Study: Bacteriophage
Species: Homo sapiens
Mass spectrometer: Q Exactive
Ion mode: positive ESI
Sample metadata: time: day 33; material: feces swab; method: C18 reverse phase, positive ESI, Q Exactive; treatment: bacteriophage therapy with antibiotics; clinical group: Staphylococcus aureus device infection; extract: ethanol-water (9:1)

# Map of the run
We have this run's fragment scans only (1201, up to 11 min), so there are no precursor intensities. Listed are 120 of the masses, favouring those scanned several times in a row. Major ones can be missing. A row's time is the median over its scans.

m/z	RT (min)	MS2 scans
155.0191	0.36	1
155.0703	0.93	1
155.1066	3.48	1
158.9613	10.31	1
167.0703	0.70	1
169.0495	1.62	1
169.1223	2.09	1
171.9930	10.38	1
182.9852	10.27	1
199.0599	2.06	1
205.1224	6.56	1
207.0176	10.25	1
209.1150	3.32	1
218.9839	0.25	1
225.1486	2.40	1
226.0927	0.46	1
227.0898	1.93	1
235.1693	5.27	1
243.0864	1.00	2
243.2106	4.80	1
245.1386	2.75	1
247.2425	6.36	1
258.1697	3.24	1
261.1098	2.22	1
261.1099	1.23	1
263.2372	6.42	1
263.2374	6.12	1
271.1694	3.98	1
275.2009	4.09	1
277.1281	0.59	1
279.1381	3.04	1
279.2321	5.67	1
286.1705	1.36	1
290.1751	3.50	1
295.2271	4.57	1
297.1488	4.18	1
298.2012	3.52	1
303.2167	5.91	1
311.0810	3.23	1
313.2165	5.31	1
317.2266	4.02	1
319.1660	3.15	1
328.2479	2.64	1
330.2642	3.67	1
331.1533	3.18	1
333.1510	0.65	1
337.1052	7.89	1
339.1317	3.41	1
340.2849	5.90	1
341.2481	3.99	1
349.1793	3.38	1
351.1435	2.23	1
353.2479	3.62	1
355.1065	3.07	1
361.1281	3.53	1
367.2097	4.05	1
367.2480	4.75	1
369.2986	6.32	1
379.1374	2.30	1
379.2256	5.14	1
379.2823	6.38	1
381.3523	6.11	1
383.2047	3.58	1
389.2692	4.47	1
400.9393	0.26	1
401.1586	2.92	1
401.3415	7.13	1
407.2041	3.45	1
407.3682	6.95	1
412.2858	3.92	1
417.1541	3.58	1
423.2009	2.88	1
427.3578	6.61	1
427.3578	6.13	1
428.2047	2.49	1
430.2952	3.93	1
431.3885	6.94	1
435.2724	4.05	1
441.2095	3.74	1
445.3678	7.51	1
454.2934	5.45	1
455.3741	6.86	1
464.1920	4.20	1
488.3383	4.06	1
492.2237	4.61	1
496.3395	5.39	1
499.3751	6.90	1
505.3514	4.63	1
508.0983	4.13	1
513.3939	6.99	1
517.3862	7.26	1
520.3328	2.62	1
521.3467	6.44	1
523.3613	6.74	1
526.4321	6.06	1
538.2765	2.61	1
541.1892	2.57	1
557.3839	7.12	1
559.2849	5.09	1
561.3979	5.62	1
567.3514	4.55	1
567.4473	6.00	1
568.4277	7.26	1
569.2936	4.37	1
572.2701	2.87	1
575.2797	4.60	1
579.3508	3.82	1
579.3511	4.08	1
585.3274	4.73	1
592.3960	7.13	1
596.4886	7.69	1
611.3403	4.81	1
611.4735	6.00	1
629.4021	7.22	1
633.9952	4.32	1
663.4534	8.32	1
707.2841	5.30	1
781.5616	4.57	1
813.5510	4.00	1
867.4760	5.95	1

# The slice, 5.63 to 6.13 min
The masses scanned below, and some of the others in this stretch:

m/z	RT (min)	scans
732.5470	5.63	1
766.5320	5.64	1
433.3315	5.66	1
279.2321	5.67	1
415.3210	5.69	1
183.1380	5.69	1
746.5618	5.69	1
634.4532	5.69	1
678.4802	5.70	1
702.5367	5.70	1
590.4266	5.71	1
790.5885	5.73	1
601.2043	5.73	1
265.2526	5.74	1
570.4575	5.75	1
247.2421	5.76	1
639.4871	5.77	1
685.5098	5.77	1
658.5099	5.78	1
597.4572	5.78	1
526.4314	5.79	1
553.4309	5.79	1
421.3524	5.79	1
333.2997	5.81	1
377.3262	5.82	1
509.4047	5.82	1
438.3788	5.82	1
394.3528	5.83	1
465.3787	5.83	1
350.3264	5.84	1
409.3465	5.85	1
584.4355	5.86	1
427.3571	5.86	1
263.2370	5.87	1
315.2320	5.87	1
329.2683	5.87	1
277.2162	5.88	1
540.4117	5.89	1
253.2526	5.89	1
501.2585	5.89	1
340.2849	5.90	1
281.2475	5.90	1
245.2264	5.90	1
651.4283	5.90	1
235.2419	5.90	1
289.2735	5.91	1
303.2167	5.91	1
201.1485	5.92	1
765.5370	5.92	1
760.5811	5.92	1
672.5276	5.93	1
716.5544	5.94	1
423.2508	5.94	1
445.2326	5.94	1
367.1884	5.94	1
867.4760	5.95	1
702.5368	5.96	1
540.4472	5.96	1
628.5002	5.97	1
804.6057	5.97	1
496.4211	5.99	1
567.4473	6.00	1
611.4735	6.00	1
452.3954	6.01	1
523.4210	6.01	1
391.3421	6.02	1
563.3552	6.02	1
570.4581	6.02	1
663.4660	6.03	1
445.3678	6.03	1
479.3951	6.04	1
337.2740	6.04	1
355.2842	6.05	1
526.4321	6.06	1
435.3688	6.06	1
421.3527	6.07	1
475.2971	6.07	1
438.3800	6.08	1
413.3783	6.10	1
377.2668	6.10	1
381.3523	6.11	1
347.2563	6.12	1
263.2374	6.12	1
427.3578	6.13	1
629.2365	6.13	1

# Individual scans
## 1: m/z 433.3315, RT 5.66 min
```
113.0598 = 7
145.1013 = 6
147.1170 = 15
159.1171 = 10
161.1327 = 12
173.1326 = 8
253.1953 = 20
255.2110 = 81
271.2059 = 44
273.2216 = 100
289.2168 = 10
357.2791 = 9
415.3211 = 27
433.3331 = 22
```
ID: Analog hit: Tigogenin | CC1CCC2(OC1)OC1CC3C4CCC5CC(O)CCC5(C)C4CCC3(C)C1C2C | [M+H]+ | delta +15.9949 | +O. Likely C27H44O4, observed as [M+H]+. The link is tentative.
Peak formulas, by exact mass:
433.3331: precursor
289.2168: C19H29O2+
273.2216: C19H29O+
271.2059: C19H27O+
255.2110: C19H27+
173.1326: C13H17+
161.1327: C12H17+
159.1171: C12H15+
147.1170: C11H15+
145.1013: C11H13+

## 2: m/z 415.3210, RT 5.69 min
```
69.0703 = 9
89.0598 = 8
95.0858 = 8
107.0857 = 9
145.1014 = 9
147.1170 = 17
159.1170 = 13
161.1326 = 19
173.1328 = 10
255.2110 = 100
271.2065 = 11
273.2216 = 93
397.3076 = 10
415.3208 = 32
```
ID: Comes out with scan 1, and the two masses fit one molecule, C27H44O4, as [M+H]+ there and [M+H-H2O]+ here. That would make the ion C27H43O3+.
Peak formulas, by exact mass:
415.3208: precursor
273.2216: C19H29O+
271.2065: C19H27O+
255.2110: C19H27+
173.1328: C13H17+
161.1326: C12H17+
159.1170: C12H15+
147.1170: C11H15+
145.1014: C11H13+
107.0857: C8H11+
95.0858: C7H11+
69.0703: C5H9+

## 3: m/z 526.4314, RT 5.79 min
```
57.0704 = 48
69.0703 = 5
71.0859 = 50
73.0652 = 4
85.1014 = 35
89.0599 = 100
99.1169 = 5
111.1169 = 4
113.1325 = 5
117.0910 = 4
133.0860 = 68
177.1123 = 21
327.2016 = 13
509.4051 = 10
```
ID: [M+NH4]+ of C27H56O8; a weak lead is CCCCCCCCCCCCCOCCOCCOCCOCCOCCOCCOCCO or something close to it. (p = 0.69). Likely class: Organooxygen compounds.
Peak formulas, by exact mass:
509.4051: C27H57O8+ (loss of NH3)
327.2016: C14H31O8+
117.0910: C6H13O2+
113.1325: C8H17+
111.1169: C8H15+
99.1169: C7H15+
85.1014: C6H13+
73.0652: C4H9O+
71.0859: C5H11+
69.0703: C5H9+
57.0704: C4H9+

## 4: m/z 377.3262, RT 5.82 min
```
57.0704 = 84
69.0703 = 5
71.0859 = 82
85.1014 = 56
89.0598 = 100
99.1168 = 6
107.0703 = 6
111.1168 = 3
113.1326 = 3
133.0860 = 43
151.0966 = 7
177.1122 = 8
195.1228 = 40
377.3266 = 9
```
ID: Ion formula C21H45O5+; adduct and structure open. (p = 1.00). Likely class: Organooxygen compounds.
Peak formulas, by exact mass:
377.3266: precursor
195.1228: C8H19O5+
151.0966: C6H15O4+
107.0703: C4H11O3+
99.1168: C7H15+
85.1014: C6H13+
71.0859: C5H11+
69.0703: C5H9+
57.0704: C4H9+

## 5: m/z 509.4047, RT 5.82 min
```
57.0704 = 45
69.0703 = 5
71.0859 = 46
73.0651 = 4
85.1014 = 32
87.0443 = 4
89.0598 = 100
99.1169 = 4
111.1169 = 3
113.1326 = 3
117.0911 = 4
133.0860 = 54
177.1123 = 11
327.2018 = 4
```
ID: Elutes with scan 3, and together they fit one molecule, C27H56O8, as [M+NH4]+ there and [M+H]+ here. The ion is then C27H57O8+.
Peak formulas, by exact mass:
117.0911: C6H13O2+
87.0443: C4H7O2+
85.1014: C6H13+
73.0651: C4H9O+
71.0859: C5H11+
69.0703: C5H9+
57.0704: C4H9+

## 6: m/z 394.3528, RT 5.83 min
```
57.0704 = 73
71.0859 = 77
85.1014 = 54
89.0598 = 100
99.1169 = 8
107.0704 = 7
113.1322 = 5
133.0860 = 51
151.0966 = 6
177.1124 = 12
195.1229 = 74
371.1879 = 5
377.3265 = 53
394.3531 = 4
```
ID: Likely formula C21H44O5 ([M+NH4]+, ion C21H48NO5+). (p = 0.99). Likely class: Organooxygen compounds.
Peak formulas, by exact mass:
394.3531: precursor
377.3265: C21H45O5+ (loss of NH3)
195.1229: C8H19O5+
151.0966: C6H15O4+
113.1322: C8H17+
107.0704: C4H11O3+
99.1169: C7H15+
85.1014: C6H13+
71.0859: C5H11+
57.0704: C4H9+

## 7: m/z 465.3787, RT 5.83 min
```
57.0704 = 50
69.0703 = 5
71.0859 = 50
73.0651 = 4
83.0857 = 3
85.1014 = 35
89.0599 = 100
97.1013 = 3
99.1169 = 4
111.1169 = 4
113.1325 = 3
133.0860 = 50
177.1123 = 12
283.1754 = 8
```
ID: Likely formula C25H52O7 ([M+H]+, ion C25H53O7+). (p = 0.97). Likely class: Organooxygen compounds.
Peak formulas, by exact mass:
283.1754: C12H27O7+
99.1169: C7H15+
85.1014: C6H13+
71.0859: C5H11+
69.0703: C5H9+
57.0704: C4H9+

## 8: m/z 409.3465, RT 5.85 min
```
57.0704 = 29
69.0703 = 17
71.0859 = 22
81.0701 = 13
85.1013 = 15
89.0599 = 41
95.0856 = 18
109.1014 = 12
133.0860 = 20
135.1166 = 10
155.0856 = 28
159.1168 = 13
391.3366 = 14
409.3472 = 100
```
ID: Ion formula C29H45O+; adduct and structure open. A better scan would help confirm this. (p = 0.92).
Peak formulas, by exact mass:
409.3472: precursor
391.3366: C29H43+ (loss of H2O)
159.1168: C12H15+
155.0856: C12H11+
135.1166: C10H15+
109.1014: C8H13+
95.0856: C7H11+
85.1013: C6H13+
81.0701: C6H9+
71.0859: C5H11+
69.0703: C5H9+
57.0704: C4H9+

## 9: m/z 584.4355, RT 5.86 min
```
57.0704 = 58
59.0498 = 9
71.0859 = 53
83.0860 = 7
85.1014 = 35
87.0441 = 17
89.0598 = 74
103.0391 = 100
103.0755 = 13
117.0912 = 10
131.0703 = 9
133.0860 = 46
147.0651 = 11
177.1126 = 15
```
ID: Likely formula C29H58O10 ([M+NH4]+, ion C29H62NO10+). (p = 0.99). Likely class: Carboxylic acids and derivatives.
Peak formulas, by exact mass:
177.1126: C8H17O4+
147.0651: C6H11O4+
133.0860: C6H13O3+
131.0703: C6H11O3+
117.0912: C6H13O2+
103.0755: C5H11O2+
103.0391: C4H7O3+
89.0598: C4H9O2+
87.0441: C4H7O2+
85.1014: C6H13+
83.0860: C6H11+
71.0859: C5H11+
59.0498: C3H7O+
57.0704: C4H9+
Structure candidates for C29H58O10 [M+NH4]+, most likely first:
50% CCCCCCCCCCCCCOCCOCCOCCOCCOCCOCCOCCOCC(=O)O
50% other

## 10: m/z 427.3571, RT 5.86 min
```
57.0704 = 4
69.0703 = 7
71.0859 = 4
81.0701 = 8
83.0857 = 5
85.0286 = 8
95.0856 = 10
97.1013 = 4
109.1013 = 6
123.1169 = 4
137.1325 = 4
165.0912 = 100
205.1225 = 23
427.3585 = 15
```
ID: Ion formula C29H47O2+; adduct and structure open. (p = 1.00). Likely class: Prenol lipids.
Peak formulas, by exact mass:
427.3585: precursor
205.1225: C13H17O2+
165.0912: C10H13O2+
137.1325: C10H17+
109.1013: C8H13+
97.1013: C7H13+
95.0856: C7H11+
85.0286: C4H5O2+
83.0857: C6H11+
81.0701: C6H9+
69.0703: C5H9+

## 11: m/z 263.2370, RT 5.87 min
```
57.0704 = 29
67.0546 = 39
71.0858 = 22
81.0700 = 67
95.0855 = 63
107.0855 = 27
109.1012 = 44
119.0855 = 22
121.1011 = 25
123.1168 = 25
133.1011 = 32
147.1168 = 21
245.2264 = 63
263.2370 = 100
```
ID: Ion formula C18H31O+; adduct and structure open. (p = 1.00). Likely class: Fatty Acyls.
Peak formulas, by exact mass:
263.2370: precursor
245.2264: C18H29+ (loss of H2O)
147.1168: C11H15+
133.1011: C10H13+
123.1168: C9H15+
121.1011: C9H13+
119.0855: C9H11+
109.1012: C8H13+
107.0855: C8H11+
95.0855: C7H11+
81.0700: C6H9+
71.0858: C5H11+
67.0546: C5H7+
57.0704: C4H9+

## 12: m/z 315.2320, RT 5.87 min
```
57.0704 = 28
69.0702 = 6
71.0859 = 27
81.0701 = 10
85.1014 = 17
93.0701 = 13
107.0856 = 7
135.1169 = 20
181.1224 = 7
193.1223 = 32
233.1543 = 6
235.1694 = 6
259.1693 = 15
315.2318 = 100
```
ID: Likely formula C21H30O2 ([M+H]+, ion C21H31O2+). (p = 0.97).
Peak formulas, by exact mass:
315.2318: precursor
259.1693: C17H23O2+ (loss of C4H8)
235.1694: C15H23O2+ (loss of C6H8)
233.1543: C15H21O2+ (loss of C6H10)
193.1223: C12H17O2+
181.1224: C11H17O2+
135.1169: C10H15+
107.0856: C8H11+
93.0701: C7H9+
85.1014: C6H13+
81.0701: C6H9+
71.0859: C5H11+
69.0702: C5H9+
57.0704: C4H9+
Structure candidates for C21H30O2 [M+H]+, most likely first:
8% delta9-Tetrahydrocannabinol, CCCCCc1cc(O)c2c(c1)OC(C)(C)C1CCC(C)=CC21
5% Cannabidiol, C=C(C)C1CCC(C)=CC1c1c(O)cc(CCCCC)cc1O
87% other

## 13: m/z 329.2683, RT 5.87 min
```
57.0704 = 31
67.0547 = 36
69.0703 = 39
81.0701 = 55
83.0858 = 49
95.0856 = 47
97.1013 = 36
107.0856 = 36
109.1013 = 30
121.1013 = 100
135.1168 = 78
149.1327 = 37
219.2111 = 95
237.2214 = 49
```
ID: Likely formula C19H36O4 ([M+H]+, ion C19H37O4+). (p = 0.97). Likely class: Glycerolipids.
Peak formulas, by exact mass:
237.2214: C16H29O+ (loss of C3H8O3)
219.2111: C16H27+
149.1327: C11H17+
135.1168: C10H15+
121.1013: C9H13+
109.1013: C8H13+
107.0856: C8H11+
97.1013: C7H13+
95.0856: C7H11+
83.0858: C6H11+
81.0701: C6H9+
69.0703: C5H9+
67.0547: C5H7+
57.0704: C4H9+

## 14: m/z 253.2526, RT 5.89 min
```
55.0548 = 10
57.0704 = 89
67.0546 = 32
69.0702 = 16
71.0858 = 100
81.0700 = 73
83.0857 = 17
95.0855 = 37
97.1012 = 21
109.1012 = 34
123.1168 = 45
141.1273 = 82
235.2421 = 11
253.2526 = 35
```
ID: Ion formula C17H33O+; adduct and structure open. (p = 1.00). Likely class: Fatty Acyls.
Peak formulas, by exact mass:
253.2526: precursor
235.2421: C17H31+ (loss of H2O)
141.1273: C9H17O+
123.1168: C9H15+
109.1012: C8H13+
97.1012: C7H13+
95.0855: C7H11+
83.0857: C6H11+
81.0700: C6H9+
71.0858: C5H11+
69.0702: C5H9+
67.0546: C5H7+
57.0704: C4H9+
55.0548: C4H7+

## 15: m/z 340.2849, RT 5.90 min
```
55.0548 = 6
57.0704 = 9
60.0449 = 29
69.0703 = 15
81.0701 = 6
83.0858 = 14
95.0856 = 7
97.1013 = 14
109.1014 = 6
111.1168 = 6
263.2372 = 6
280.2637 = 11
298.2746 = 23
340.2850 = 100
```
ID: Likely formula C20H37NO3 ([M+H]+, ion C20H38NO3+). (p = 0.77). Likely class: Fatty Acyls.
Peak formulas, by exact mass:
340.2850: precursor
298.2746: C18H36NO2+ (loss of C2H2O)
280.2637: C18H34NO+ (loss of C2H4O2)
263.2372: C18H31O+ (loss of C2H7NO2)
111.1168: C8H15+
109.1014: C8H13+
97.1013: C7H13+
95.0856: C7H11+
83.0858: C6H11+
81.0701: C6H9+
69.0703: C5H9+
60.0449: C2H6NO+
57.0704: C4H9+
55.0548: C4H7+

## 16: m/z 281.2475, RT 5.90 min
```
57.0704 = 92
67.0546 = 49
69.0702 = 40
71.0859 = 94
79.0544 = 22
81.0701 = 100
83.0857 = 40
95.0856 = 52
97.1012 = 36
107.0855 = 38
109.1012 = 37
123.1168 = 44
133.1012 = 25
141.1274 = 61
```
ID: Ion formula C18H33O2+; adduct and structure open. (p = 1.00).
Peak formulas, by exact mass:
141.1274: C9H17O+
133.1012: C10H13+
123.1168: C9H15+
109.1012: C8H13+
107.0855: C8H11+
97.1012: C7H13+
95.0856: C7H11+
83.0857: C6H11+
81.0701: C6H9+
79.0544: C6H7+
71.0859: C5H11+
69.0702: C5H9+
67.0546: C5H7+
57.0704: C4H9+

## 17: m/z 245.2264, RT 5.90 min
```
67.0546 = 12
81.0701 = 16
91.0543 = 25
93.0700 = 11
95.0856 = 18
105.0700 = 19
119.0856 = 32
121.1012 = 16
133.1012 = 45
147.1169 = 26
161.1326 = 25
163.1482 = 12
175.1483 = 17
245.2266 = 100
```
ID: Ion formula C18H29+; adduct and structure open. (p = 1.00).
Peak formulas, by exact mass:
245.2266: precursor
175.1483: C13H19+ (loss of C5H10)
163.1482: C12H19+ (loss of C6H10)
161.1326: C12H17+ (loss of C6H12)
147.1169: C11H15+ (loss of C7H14)
133.1012: C10H13+
121.1012: C9H13+
119.0856: C9H11+
105.0700: C8H9+
95.0856: C7H11+
93.0700: C7H9+
91.0543: C7H7+
81.0701: C6H9+
67.0546: C5H7+

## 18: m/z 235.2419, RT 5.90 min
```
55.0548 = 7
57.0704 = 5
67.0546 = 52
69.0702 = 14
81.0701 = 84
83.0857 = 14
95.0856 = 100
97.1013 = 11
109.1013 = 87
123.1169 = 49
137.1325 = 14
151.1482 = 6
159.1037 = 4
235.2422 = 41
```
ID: Ion formula C17H31+; adduct and structure open. (p = 1.00).
Peak formulas, by exact mass:
235.2422: precursor
151.1482: C11H19+ (loss of C6H12)
137.1325: C10H17+ (loss of C7H14)
123.1169: C9H15+
109.1013: C8H13+
97.1013: C7H13+
95.0856: C7H11+
83.0857: C6H11+
81.0701: C6H9+
69.0702: C5H9+
67.0546: C5H7+
57.0704: C4H9+
55.0548: C4H7+
Structure candidates, most likely first:
14% heptadeca-8,10-dien-7-ol, CCCCCCC=CC=CC(O)CCCCCC as [M+H-H2O]+
14% heptadeca-9,11-dien-8-ol, CCCCCC=CC=CC(O)CCCCCCC as [M+H-H2O]+
13% heptadeca-7,9-dien-6-ol, CCCCCCCC=CC=CC(O)CCCCC as [M+H-H2O]+
8% 3Z,6Z,9Z-Heptadecatriene, CCC=CCC=CCC=CCCCCCCC as [M+H]+
51% other

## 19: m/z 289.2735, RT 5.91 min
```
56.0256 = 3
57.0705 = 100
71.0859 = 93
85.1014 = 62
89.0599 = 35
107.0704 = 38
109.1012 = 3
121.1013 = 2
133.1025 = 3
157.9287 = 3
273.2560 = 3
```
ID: Likely formula C17H36O3 ([M+H]+, ion C17H37O3+). (p = 0.99). Likely class: Organooxygen compounds.
Peak formulas, by exact mass:
107.0704: C4H11O3+
85.1014: C6H13+
71.0859: C5H11+
57.0705: C4H9+
Structure candidates for C17H36O3 [M+H]+, most likely first:
27% 2-(2-tridecoxyethoxy)ethanol, CCCCCCCCCCCCCOCCOCCO
73% other

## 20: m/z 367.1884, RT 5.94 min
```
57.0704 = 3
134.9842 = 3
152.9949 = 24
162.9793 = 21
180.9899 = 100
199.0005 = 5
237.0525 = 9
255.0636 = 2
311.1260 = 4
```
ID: Likely formula C16H31O7P ([M+H]+, ion C16H32O7P+). (p = 0.94). Likely class: Organic phosphonic acids and derivatives.
Peak formulas, by exact mass:
237.0525: C8H14O6P+
199.0005: C4H8O7P+
180.9899: C4H6O6P+
162.9793: C4H4O5P+
152.9949: C3H6O5P+
Structure candidates for C16H31O7P [M+H]+, most likely first:
7% CCCCOC(=O)CC(C(=O)O)P(=O)(OCCCC)OCCCC (in silico)
5% CCCCOC(=O)CC(C(=O)OCCCC)P(=O)(OCC)OCC (in silico)
88% other

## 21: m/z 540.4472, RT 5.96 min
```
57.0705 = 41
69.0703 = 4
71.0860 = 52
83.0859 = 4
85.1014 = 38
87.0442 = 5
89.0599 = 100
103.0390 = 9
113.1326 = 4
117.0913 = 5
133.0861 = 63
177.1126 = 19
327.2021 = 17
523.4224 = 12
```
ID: Likely formula C28H58O8 ([M+NH4]+, ion C28H62NO8+). (p = 0.99). Likely class: Organooxygen compounds.
Peak formulas, by exact mass:
523.4224: C28H59O8+ (loss of NH3)
327.2021: C14H31O8+
117.0913: C6H13O2+
103.0390: C4H7O3+
87.0442: C4H7O2+
85.1014: C6H13+
83.0859: C6H11+
71.0860: C5H11+
57.0705: C4H9+
Structure candidates for C28H58O8 [M+NH4]+, most likely first:
48% CCCCCCCCCCCCCCOCCOCCOCCOCCOCCOCCOCCO
52% other

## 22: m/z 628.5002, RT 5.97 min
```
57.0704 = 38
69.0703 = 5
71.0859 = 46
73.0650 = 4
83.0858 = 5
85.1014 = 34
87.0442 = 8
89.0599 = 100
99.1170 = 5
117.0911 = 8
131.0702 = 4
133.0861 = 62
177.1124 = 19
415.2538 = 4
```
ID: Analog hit: Polidocanol | CCCCCCCCCCCCOCCOCCOCCOCCOCCOCCOCCOCCOCCO | [M+NH4]+ | delta +28.0313 | +C2H4. So [M+NH4]+ of C32H66O10. Reads as C2H4 more (chain two carbons longer, or two methyls).
Peak formulas, by exact mass:
415.2538: C18H39O10+
177.1124: C8H17O4+
133.0861: C6H13O3+
131.0702: C6H11O3+
117.0911: C6H13O2+
99.1170: C7H15+
89.0599: C4H9O2+
87.0442: C4H7O2+
85.1014: C6H13+
83.0858: C6H11+
73.0650: C4H9O+
71.0859: C5H11+
69.0703: C5H9+
57.0704: C4H9+

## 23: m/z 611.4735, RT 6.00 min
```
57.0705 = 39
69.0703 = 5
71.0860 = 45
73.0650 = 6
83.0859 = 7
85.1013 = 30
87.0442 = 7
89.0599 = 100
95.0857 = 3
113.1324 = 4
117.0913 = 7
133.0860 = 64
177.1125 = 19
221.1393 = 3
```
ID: Appears at about the same time as scan 22, and together they fit one molecule, C32H66O10, as [M+NH4]+ there and [M+H]+ here. [M+H]+ of C32H66O10; a weak lead is CCCCCCCCCCCCCCOCCOCCOCCOCCOCCOCCOCCOCCOCCO or something close to it. (p = 0.56).
Peak formulas, by exact mass:
177.1125: C8H17O4+
133.0860: C6H13O3+
117.0913: C6H13O2+
113.1324: C8H17+
89.0599: C4H9O2+
87.0442: C4H7O2+
85.1013: C6H13+
83.0859: C6H11+
73.0650: C4H9O+
71.0860: C5H11+
69.0703: C5H9+
57.0705: C4H9+

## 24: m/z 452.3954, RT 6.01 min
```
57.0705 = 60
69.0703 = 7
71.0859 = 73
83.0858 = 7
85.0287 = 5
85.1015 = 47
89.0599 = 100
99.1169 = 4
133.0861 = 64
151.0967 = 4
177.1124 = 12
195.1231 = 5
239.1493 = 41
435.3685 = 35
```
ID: [M+NH4]+ of C24H50O6; a weak lead is CCCCCCCCCCCCCCOCCOCCOCCOCCOCCO or something close to it. (p = 0.54). Likely class: Organooxygen compounds.
Peak formulas, by exact mass:
435.3685: C24H51O6+ (loss of NH3)
239.1493: C10H23O6+
195.1231: C8H19O5+
151.0967: C6H15O4+
99.1169: C7H15+
85.1015: C6H13+
85.0287: C4H5O2+
83.0858: C6H11+
71.0859: C5H11+
69.0703: C5H9+
57.0705: C4H9+

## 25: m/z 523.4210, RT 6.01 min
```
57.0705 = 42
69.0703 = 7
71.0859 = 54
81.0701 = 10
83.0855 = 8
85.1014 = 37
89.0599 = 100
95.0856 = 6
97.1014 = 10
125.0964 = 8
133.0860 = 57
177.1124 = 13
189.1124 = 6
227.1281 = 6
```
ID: Appears at about the same time as scan 21, and the two masses fit one molecule, C28H58O8, as [M+NH4]+ there and [M+H]+ here. The ion is then C28H59O8+.
Peak formulas, by exact mass:
227.1281: C12H19O4+
189.1124: C9H17O4+
125.0964: C8H13O+
97.1014: C7H13+
95.0856: C7H11+
85.1014: C6H13+
83.0855: C6H11+
81.0701: C6H9+
71.0859: C5H11+
69.0703: C5H9+
57.0705: C4H9+
Structure candidates for C28H58O8 [M+H]+, most likely first:
48% CCCCCCCCCCCCCCOCCOCCOCCOCCOCCOCCOCCO
3% CCCCCCCCCCCC(C)COCCOCCOCCOCCOCCOCCOCCO (in silico)
49% other

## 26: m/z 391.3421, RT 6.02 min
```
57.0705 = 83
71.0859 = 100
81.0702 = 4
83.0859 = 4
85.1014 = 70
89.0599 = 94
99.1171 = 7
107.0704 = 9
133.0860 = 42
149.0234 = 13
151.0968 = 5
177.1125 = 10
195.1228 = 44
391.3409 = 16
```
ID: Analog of 3,6,9,12-Tetraoxatetracosan-1-ol (CCCCCCCCCCCCOCCOCCOCCOCCO); mass difference +28.0313, +C2H4. Likely C22H46O5, observed as [M+H]+. Reads as C2H4 more (chain two carbons longer, or two methyls). Treat the relationship as a lead only.
Peak formulas, by exact mass:
391.3409: precursor
195.1228: C8H19O5+
151.0968: C6H15O4+
107.0704: C4H11O3+
99.1171: C7H15+
85.1014: C6H13+
83.0859: C6H11+
71.0859: C5H11+
57.0705: C4H9+

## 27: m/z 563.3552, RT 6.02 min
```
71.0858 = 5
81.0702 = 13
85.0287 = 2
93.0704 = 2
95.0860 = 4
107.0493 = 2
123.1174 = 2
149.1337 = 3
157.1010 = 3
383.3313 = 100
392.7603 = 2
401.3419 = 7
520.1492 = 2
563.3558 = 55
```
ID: By mass alone: 81.0702 C6H9+. Ranked ion formulas (unconfirmed): C30H52NaO8+ 0.40. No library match.

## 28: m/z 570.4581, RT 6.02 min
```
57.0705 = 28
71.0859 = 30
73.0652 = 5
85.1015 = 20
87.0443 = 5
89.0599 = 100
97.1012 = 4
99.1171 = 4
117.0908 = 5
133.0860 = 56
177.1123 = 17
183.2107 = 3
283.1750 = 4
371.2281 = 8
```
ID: [M+NH4]+ of C29H60O9; a weak lead is CCCCCCCCCCCCCOCCOCCOCCOCCOCCOCCOCCOCCO or something close to it. (p = 0.52). Likely class: Organooxygen compounds.
Peak formulas, by exact mass:
371.2281: C16H35O9+
283.1750: C12H27O7+
177.1123: C8H17O4+
133.0860: C6H13O3+
117.0908: C6H13O2+
89.0599: C4H9O2+
87.0443: C4H7O2+
85.1015: C6H13+
73.0652: C4H9O+
71.0859: C5H11+
57.0705: C4H9+
Structure candidates for C29H60O9 [M+NH4]+, most likely first:
41% CCCCCCCCCCCCCOCCOCCOCCOCCOCCOCCOCCOCCO
10% CC(C)CCCCCCCCCCOCCOCCOCCOCCOCCOCCOCCOCCO
49% other

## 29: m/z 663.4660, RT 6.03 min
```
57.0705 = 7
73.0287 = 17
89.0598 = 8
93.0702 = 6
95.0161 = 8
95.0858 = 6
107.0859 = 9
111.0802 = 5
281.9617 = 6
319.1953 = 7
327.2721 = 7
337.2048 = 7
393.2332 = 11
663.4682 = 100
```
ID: Likely formula C33H68O11 ([M+Na]+, ion C33H68NaO11+). (p = 0.92). Likely class: Organooxygen compounds. This ion alone may not settle the call.
Peak formulas, by exact mass:
663.4682: precursor
111.0802: C7H11O+
107.0859: C8H11+
95.0858: C7H11+
93.0702: C7H9+
89.0598: C4H9O2+
73.0287: C3H5O2+
57.0705: C4H9+

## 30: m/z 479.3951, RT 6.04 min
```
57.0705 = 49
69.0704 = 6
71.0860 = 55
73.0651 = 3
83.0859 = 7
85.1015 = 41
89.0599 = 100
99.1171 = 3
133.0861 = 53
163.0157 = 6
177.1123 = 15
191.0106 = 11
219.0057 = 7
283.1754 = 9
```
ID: [M+H]+ of C26H54O7; a weak lead is 3,6,9,12,15,18-Hexaoxadotriacontan-1-ol, CCCCCCCCCCCCCCOCCOCCOCCOCCOCCOCCO or something close to it. (p = 0.66). Likely class: Organooxygen compounds.
Peak formulas, by exact mass:
283.1754: C12H27O7+
85.1015: C6H13+
83.0859: C6H11+
71.0860: C5H11+
69.0704: C5H9+
57.0705: C4H9+

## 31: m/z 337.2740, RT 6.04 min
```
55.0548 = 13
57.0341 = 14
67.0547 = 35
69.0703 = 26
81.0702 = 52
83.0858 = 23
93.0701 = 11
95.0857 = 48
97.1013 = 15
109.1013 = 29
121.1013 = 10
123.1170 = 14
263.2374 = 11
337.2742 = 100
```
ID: Ion formula C21H37O3+; adduct and structure open. (p = 1.00).
Peak formulas, by exact mass:
337.2742: precursor
263.2374: C18H31O+ (loss of C3H6O2)
123.1170: C9H15+
121.1013: C9H13+
109.1013: C8H13+
97.1013: C7H13+
95.0857: C7H11+
93.0701: C7H9+
83.0858: C6H11+
81.0702: C6H9+
69.0703: C5H9+
67.0547: C5H7+
57.0341: C3H5O+
55.0548: C4H7+

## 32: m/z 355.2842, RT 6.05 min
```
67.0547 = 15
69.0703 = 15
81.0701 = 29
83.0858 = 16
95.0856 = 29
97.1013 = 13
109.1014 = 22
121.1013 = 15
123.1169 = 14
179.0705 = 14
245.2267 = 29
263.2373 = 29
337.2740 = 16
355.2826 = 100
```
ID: Likely formula C21H38O4 ([M+H]+, ion C21H39O4+). (p = 0.96).
Peak formulas, by exact mass:
355.2826: precursor
337.2740: C21H37O3+ (loss of H2O)
263.2373: C18H31O+ (loss of C3H8O3)
245.2267: C18H29+
123.1169: C9H15+
121.1013: C9H13+
109.1014: C8H13+
97.1013: C7H13+
95.0856: C7H11+
83.0858: C6H11+
81.0701: C6H9+
69.0703: C5H9+
67.0547: C5H7+

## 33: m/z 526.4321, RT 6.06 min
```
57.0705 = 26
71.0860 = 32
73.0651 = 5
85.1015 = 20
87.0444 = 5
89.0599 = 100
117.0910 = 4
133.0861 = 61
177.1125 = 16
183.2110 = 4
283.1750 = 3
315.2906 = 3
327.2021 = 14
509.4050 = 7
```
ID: [M+NH4]+ of C27H56O8; a weak lead is CCCCCCCCCCCCCOCCOCCOCCOCCOCCOCCOCCO or something close to it. (p = 0.69).
Peak formulas, by exact mass:
509.4050: C27H57O8+ (loss of NH3)
327.2021: C14H31O8+
183.2110: C13H27+
117.0910: C6H13O2+
87.0444: C4H7O2+
85.1015: C6H13+
73.0651: C4H9O+
71.0860: C5H11+
57.0705: C4H9+

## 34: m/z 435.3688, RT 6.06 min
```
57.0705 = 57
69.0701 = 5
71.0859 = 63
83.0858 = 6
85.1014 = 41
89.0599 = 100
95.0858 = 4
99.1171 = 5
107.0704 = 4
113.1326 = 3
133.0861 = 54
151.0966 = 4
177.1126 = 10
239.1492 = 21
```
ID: Elutes with scan 24, and together they fit one molecule, C24H50O6, as [M+NH4]+ there and [M+H]+ here. [M+H]+ of C24H50O6; a weak lead is CCCCCCCCCCCCCCOCCOCCOCCOCCOCCO or something close to it. (p = 0.54). Likely class: Organooxygen compounds.
Peak formulas, by exact mass:
239.1492: C10H23O6+
151.0966: C6H15O4+
99.1171: C7H15+
85.1014: C6H13+
83.0858: C6H11+
71.0859: C5H11+
69.0701: C5H9+
57.0705: C4H9+

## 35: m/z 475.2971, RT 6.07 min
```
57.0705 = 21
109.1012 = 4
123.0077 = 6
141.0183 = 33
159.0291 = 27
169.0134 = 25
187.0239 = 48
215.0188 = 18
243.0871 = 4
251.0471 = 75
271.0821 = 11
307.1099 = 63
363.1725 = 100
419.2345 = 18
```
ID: Tentatively bis(2,4-ditert-butylphenyl) hydrogen phosphate, CC(C)(C)c1ccc(OP(=O)(O)Oc2ccc(C(C)(C)C)cc2C(C)(C)C)c(C(C)(C)C)c1 (C28H43O4P, [M+H]+). (p = 0.53). Likely class: Organic phosphoric acids and derivatives. A better scan would help confirm this.
Peak formulas, by exact mass:
419.2345: C24H36O4P+ (loss of C4H8)
363.1725: C20H28O4P+
307.1099: C16H20O4P+
251.0471: C12H12O4P+
57.0705: C4H9+
Structure candidates for C28H43O4P [M+H]+, most likely first:
53% bis(2,4-ditert-butylphenyl) hydrogen phosphate, CC(C)(C)c1ccc(OP(=O)(O)Oc2ccc(C(C)(C)C)cc2C(C)(C)C)c(C(C)(C)C)c1
47% other

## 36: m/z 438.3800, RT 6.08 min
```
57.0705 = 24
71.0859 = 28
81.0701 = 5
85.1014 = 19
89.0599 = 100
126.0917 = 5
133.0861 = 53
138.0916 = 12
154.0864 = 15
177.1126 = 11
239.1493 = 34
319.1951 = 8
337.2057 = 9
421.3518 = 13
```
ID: Likely formula C23H48O6 ([M+NH4]+, ion C23H52NO6+). (p = 0.92). Likely class: Organooxygen compounds.
Peak formulas, by exact mass:
421.3518: C23H49O6+ (loss of NH3)
239.1493: C10H23O6+
154.0864: C8H12NO2+
85.1014: C6H13+
81.0701: C6H9+
71.0859: C5H11+
57.0705: C4H9+
Structure candidates for C23H48O6 [M+NH4]+, most likely first:
49% 2-[2-[2-[2-(2-tridecoxyethoxy)ethoxy]ethoxy]ethoxy]ethanol, CCCCCCCCCCCCCOCCOCCOCCOCCOCCO
51% other

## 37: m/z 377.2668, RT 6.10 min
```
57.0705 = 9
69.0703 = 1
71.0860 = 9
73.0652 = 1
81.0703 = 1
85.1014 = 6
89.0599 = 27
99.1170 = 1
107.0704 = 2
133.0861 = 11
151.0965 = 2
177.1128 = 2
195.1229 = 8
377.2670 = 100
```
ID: Elutes with scan 32, and the two masses fit one molecule, C21H38O4, as [M+H]+ there and [M+Na]+ here. Probably MG 18:2, C21H38O4, as [M+Na]+. This ion alone may not settle the call. (p = 0.75).
Peak formulas, by exact mass:
377.2670: precursor
151.0965: C6H15O4+
107.0704: C4H11O3+
85.1014: C6H13+
71.0860: C5H11+
57.0705: C4H9+

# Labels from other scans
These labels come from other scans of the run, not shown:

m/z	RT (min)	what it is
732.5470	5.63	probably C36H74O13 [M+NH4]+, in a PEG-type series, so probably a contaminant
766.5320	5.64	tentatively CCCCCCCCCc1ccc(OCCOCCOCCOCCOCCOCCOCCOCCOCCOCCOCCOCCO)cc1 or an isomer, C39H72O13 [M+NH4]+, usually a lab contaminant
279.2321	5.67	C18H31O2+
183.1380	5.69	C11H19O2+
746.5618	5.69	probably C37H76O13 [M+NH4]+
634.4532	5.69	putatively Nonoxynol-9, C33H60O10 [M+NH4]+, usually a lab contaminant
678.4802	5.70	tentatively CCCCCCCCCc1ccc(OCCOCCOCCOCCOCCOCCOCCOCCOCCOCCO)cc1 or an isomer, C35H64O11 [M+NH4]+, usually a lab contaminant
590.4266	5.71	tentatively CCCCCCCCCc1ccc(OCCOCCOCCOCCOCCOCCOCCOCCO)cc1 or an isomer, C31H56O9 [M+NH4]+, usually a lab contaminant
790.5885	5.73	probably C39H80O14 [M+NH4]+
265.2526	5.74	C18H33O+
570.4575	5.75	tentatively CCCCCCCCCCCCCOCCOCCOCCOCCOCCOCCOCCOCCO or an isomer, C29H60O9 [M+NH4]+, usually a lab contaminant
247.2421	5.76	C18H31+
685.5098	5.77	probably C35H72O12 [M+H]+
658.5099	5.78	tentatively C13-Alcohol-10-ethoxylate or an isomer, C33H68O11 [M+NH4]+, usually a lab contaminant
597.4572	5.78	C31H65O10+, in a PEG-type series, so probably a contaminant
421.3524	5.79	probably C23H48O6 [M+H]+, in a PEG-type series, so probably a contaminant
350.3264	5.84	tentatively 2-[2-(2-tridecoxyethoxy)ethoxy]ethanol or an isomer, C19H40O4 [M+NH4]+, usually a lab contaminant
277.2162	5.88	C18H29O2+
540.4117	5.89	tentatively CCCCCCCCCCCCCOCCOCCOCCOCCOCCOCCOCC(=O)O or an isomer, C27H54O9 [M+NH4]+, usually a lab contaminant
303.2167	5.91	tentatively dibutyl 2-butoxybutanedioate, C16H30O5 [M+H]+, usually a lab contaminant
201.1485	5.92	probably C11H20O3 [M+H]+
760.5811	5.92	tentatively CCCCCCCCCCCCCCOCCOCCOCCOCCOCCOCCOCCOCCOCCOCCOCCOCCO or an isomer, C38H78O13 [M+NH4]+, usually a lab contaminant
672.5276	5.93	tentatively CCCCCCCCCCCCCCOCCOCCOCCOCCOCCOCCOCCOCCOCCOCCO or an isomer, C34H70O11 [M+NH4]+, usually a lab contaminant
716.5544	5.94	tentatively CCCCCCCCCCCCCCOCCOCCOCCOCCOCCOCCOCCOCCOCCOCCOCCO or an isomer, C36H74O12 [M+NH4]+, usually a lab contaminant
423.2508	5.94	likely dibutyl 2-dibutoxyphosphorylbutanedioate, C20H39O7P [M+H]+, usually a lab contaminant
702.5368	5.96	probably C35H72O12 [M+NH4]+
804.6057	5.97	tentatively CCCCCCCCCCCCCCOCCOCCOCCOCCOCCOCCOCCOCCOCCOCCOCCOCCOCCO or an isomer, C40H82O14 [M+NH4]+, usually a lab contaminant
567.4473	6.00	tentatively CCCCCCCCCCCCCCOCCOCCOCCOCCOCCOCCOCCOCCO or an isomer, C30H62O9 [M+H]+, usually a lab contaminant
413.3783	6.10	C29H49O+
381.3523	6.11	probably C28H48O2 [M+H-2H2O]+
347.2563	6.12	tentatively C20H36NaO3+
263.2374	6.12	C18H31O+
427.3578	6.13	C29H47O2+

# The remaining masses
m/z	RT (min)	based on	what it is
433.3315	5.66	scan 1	probably C27H44O4 [M+H]+
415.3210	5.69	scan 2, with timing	probably [M+H-H2O]+ of the molecule that gives 433.3315 (C27H44O4)
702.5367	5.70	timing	probably [M+NH4]+ of the molecule that gives 685.5098 (C35H72O12)
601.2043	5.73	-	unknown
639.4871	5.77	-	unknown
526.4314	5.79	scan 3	tentatively CCCCCCCCCCCCCOCCOCCOCCOCCOCCOCCOCCO or an isomer, C27H56O8 [M+NH4]+, usually a lab contaminant
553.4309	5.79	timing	probably [M+H]+ of the molecule that gives 570.4575 (tentatively CCCCCCCCCCCCCOCCOCCOCCOCCOCCOCCOCCOCCO or an isomer), usually a lab contaminant
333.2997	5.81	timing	probably [M+H]+ of the molecule that gives 350.3264 (tentatively 2-[2-(2-tridecoxyethoxy)ethoxy]ethanol or an isomer), usually a lab contaminant
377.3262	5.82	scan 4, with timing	probably [M+H]+ of the molecule that gives 394.3528 (C21H44O5), in a PEG-type series, so probably a contaminant
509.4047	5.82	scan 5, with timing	probably [M+H]+ of the molecule that gives 526.4314 (tentatively CCCCCCCCCCCCCOCCOCCOCCOCCOCCOCCOCCO or an isomer), usually a lab contaminant
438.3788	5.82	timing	probably [M+NH4]+ of the molecule that gives 421.3524 (C23H48O6), in a PEG-type series, so probably a contaminant
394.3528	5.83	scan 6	probably C21H44O5 [M+NH4]+, in a PEG-type series, so probably a contaminant
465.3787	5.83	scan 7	probably C25H52O7 [M+H]+, in a PEG-type series, so probably a contaminant
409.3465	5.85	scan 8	probably C29H45O+
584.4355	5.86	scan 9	probably C29H58O10 [M+NH4]+
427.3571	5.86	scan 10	C29H47O2+
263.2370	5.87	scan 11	C18H31O+
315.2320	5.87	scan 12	probably C21H30O2 [M+H]+
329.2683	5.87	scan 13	probably C19H36O4 [M+H]+
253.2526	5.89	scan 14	C17H33O+
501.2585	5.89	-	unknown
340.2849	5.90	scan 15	probably C20H37NO3 [M+H]+
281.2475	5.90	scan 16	C18H33O2+
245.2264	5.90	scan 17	C18H29+
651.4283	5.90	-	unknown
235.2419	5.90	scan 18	C17H31+
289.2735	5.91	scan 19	probably C17H36O3 [M+H]+, in a PEG-type series, so probably a contaminant
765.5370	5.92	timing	probably [M+Na]+ of the molecule that gives 760.5811 (C38H78O13), usually a lab contaminant
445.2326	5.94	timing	probably [M+Na]+ of the molecule that gives 423.2508 (likely dibutyl 2-dibutoxyphosphorylbutanedioate), usually a lab contaminant
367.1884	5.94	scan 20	probably C16H31O7P [M+H]+
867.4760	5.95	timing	probably [2M+Na]+ of the molecule that gives 423.2508 (likely dibutyl 2-dibutoxyphosphorylbutanedioate), usually a lab contaminant
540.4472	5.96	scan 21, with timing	probably [M+NH4]+ of the molecule that gives 523.4210 (C28H58O8), in a PEG-type series, so probably a contaminant
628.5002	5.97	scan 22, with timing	probably [M+NH4]+ of the molecule that gives 611.4735 (tentatively CCCCCCCCCCCCCCOCCOCCOCCOCCOCCOCCOCCOCCOCCO or an isomer), usually a lab contaminant
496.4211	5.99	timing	probably [M+NH4]+ of the molecule that gives 479.3951 (tentatively 3,6,9,12,15,18-Hexaoxadotriacontan-1-ol or an isomer), usually a lab contaminant
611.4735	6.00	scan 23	tentatively CCCCCCCCCCCCCCOCCOCCOCCOCCOCCOCCOCCOCCOCCO or an isomer, C32H66O10 [M+H]+, usually a lab contaminant
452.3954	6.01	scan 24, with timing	probably [M+NH4]+ of the molecule that gives 435.3688 (tentatively CCCCCCCCCCCCCCOCCOCCOCCOCCOCCO or an isomer), usually a lab contaminant
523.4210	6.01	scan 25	probably C28H58O8 [M+H]+, in a PEG-type series, so probably a contaminant
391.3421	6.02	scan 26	probably C22H46O5 [M+H]+, in a PEG-type series, so probably a contaminant
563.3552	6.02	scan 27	unknown
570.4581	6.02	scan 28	tentatively CCCCCCCCCCCCCOCCOCCOCCOCCOCCOCCOCCOCCO or an isomer, C29H60O9 [M+NH4]+, usually a lab contaminant
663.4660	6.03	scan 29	probably C33H68O11 [M+Na]+
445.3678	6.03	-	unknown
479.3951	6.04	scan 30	tentatively 3,6,9,12,15,18-Hexaoxadotriacontan-1-ol or an isomer, C26H54O7 [M+H]+, usually a lab contaminant
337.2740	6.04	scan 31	C21H37O3+
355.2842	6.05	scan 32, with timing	probably [M+H]+ of the molecule that gives 377.2668 (likely MG 18:2)
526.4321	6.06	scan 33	tentatively CCCCCCCCCCCCCOCCOCCOCCOCCOCCOCCOCCO or an isomer, C27H56O8 [M+NH4]+, usually a lab contaminant
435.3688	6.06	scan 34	tentatively CCCCCCCCCCCCCCOCCOCCOCCOCCOCCO or an isomer, C24H50O6 [M+H]+, usually a lab contaminant
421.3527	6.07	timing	probably [M+H]+ of the molecule that gives 438.3800 (C23H48O6), in a PEG-type series, so probably a contaminant
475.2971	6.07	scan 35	tentatively bis(2,4-ditert-butylphenyl) hydrogen phosphate, C28H43O4P [M+H]+, usually a lab contaminant
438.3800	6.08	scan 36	probably C23H48O6 [M+NH4]+, in a PEG-type series, so probably a contaminant
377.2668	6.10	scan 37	likely MG 18:2, C21H38O4 [M+Na]+
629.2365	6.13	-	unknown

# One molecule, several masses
- At 5.66 min, 2 masses probably come from one molecule, C27H44O4: 433.3315 [M+H]+ and 415.3210 [M+H-H2O]+.
- At 5.75 min, 2 masses probably come from one molecule, tentatively CCCCCCCCCCCCCOCCOCCOCCOCCOCCOCCOCCOCCO or an isomer (C29H60O9), usually a lab contaminant: 570.4575 [M+NH4]+ and 553.4309 [M+H]+.
- At 5.77 min, 2 masses probably come from one molecule, C35H72O12: 685.5098 [M+H]+ and 702.5367 [M+NH4]+.
- At 5.79 min, 2 masses probably come from one molecule, tentatively CCCCCCCCCCCCCOCCOCCOCCOCCOCCOCCOCCO or an isomer (C27H56O8), usually a lab contaminant: 526.4314 [M+NH4]+ and 509.4047 [M+H]+.
- At 5.79 min, 2 masses probably come from one molecule, C23H48O6, in a PEG-type series, so probably a contaminant: 421.3524 [M+H]+ and 438.3788 [M+NH4]+.
- At 5.83 min, 2 masses probably come from one molecule, C21H44O5, in a PEG-type series, so probably a contaminant: 394.3528 [M+NH4]+ and 377.3262 [M+H]+.
- At 5.84 min, 2 masses probably come from one molecule, tentatively 2-[2-(2-tridecoxyethoxy)ethoxy]ethanol or an isomer (C19H40O4), usually a lab contaminant: 350.3264 [M+NH4]+ and 333.2997 [M+H]+.
- At 5.92 min, 2 masses probably come from one molecule, tentatively CCCCCCCCCCCCCCOCCOCCOCCOCCOCCOCCOCCOCCOCCOCCOCCOCCO or an isomer (C38H78O13), usually a lab contaminant: 760.5811 [M+NH4]+ and 765.5370 [M+Na]+.
- At 5.94 min, 3 masses probably come from one molecule, likely dibutyl 2-dibutoxyphosphorylbutanedioate (C20H39O7P), usually a lab contaminant: 423.2508 [M+H]+, 445.2326 [M+Na]+ and 867.4760 [2M+Na]+.
- At 6.00 min, 2 masses probably come from one molecule, tentatively CCCCCCCCCCCCCCOCCOCCOCCOCCOCCOCCOCCOCCOCCO or an isomer (C32H66O10), usually a lab contaminant: 611.4735 [M+H]+ and 628.5002 [M+NH4]+.
- At 6.01 min, 2 masses probably come from one molecule, C28H58O8, in a PEG-type series, so probably a contaminant: 523.4210 [M+H]+ and 540.4472 [M+NH4]+.
- At 6.04 min, 2 masses probably come from one molecule, tentatively 3,6,9,12,15,18-Hexaoxadotriacontan-1-ol or an isomer (C26H54O7), usually a lab contaminant: 479.3951 [M+H]+ and 496.4211 [M+NH4]+.
- At 6.06 min, 2 masses probably come from one molecule, tentatively CCCCCCCCCCCCCCOCCOCCOCCOCCOCCO or an isomer (C24H50O6), usually a lab contaminant: 435.3688 [M+H]+ and 452.3954 [M+NH4]+.
- At 6.08 min, 2 masses probably come from one molecule, C23H48O6, in a PEG-type series, so probably a contaminant: 438.3800 [M+NH4]+ and 421.3527 [M+H]+.
- At 6.10 min, 2 masses probably come from one molecule, likely MG 18:2 (C21H38O4): 377.2668 [M+Na]+ and 355.2842 [M+H]+.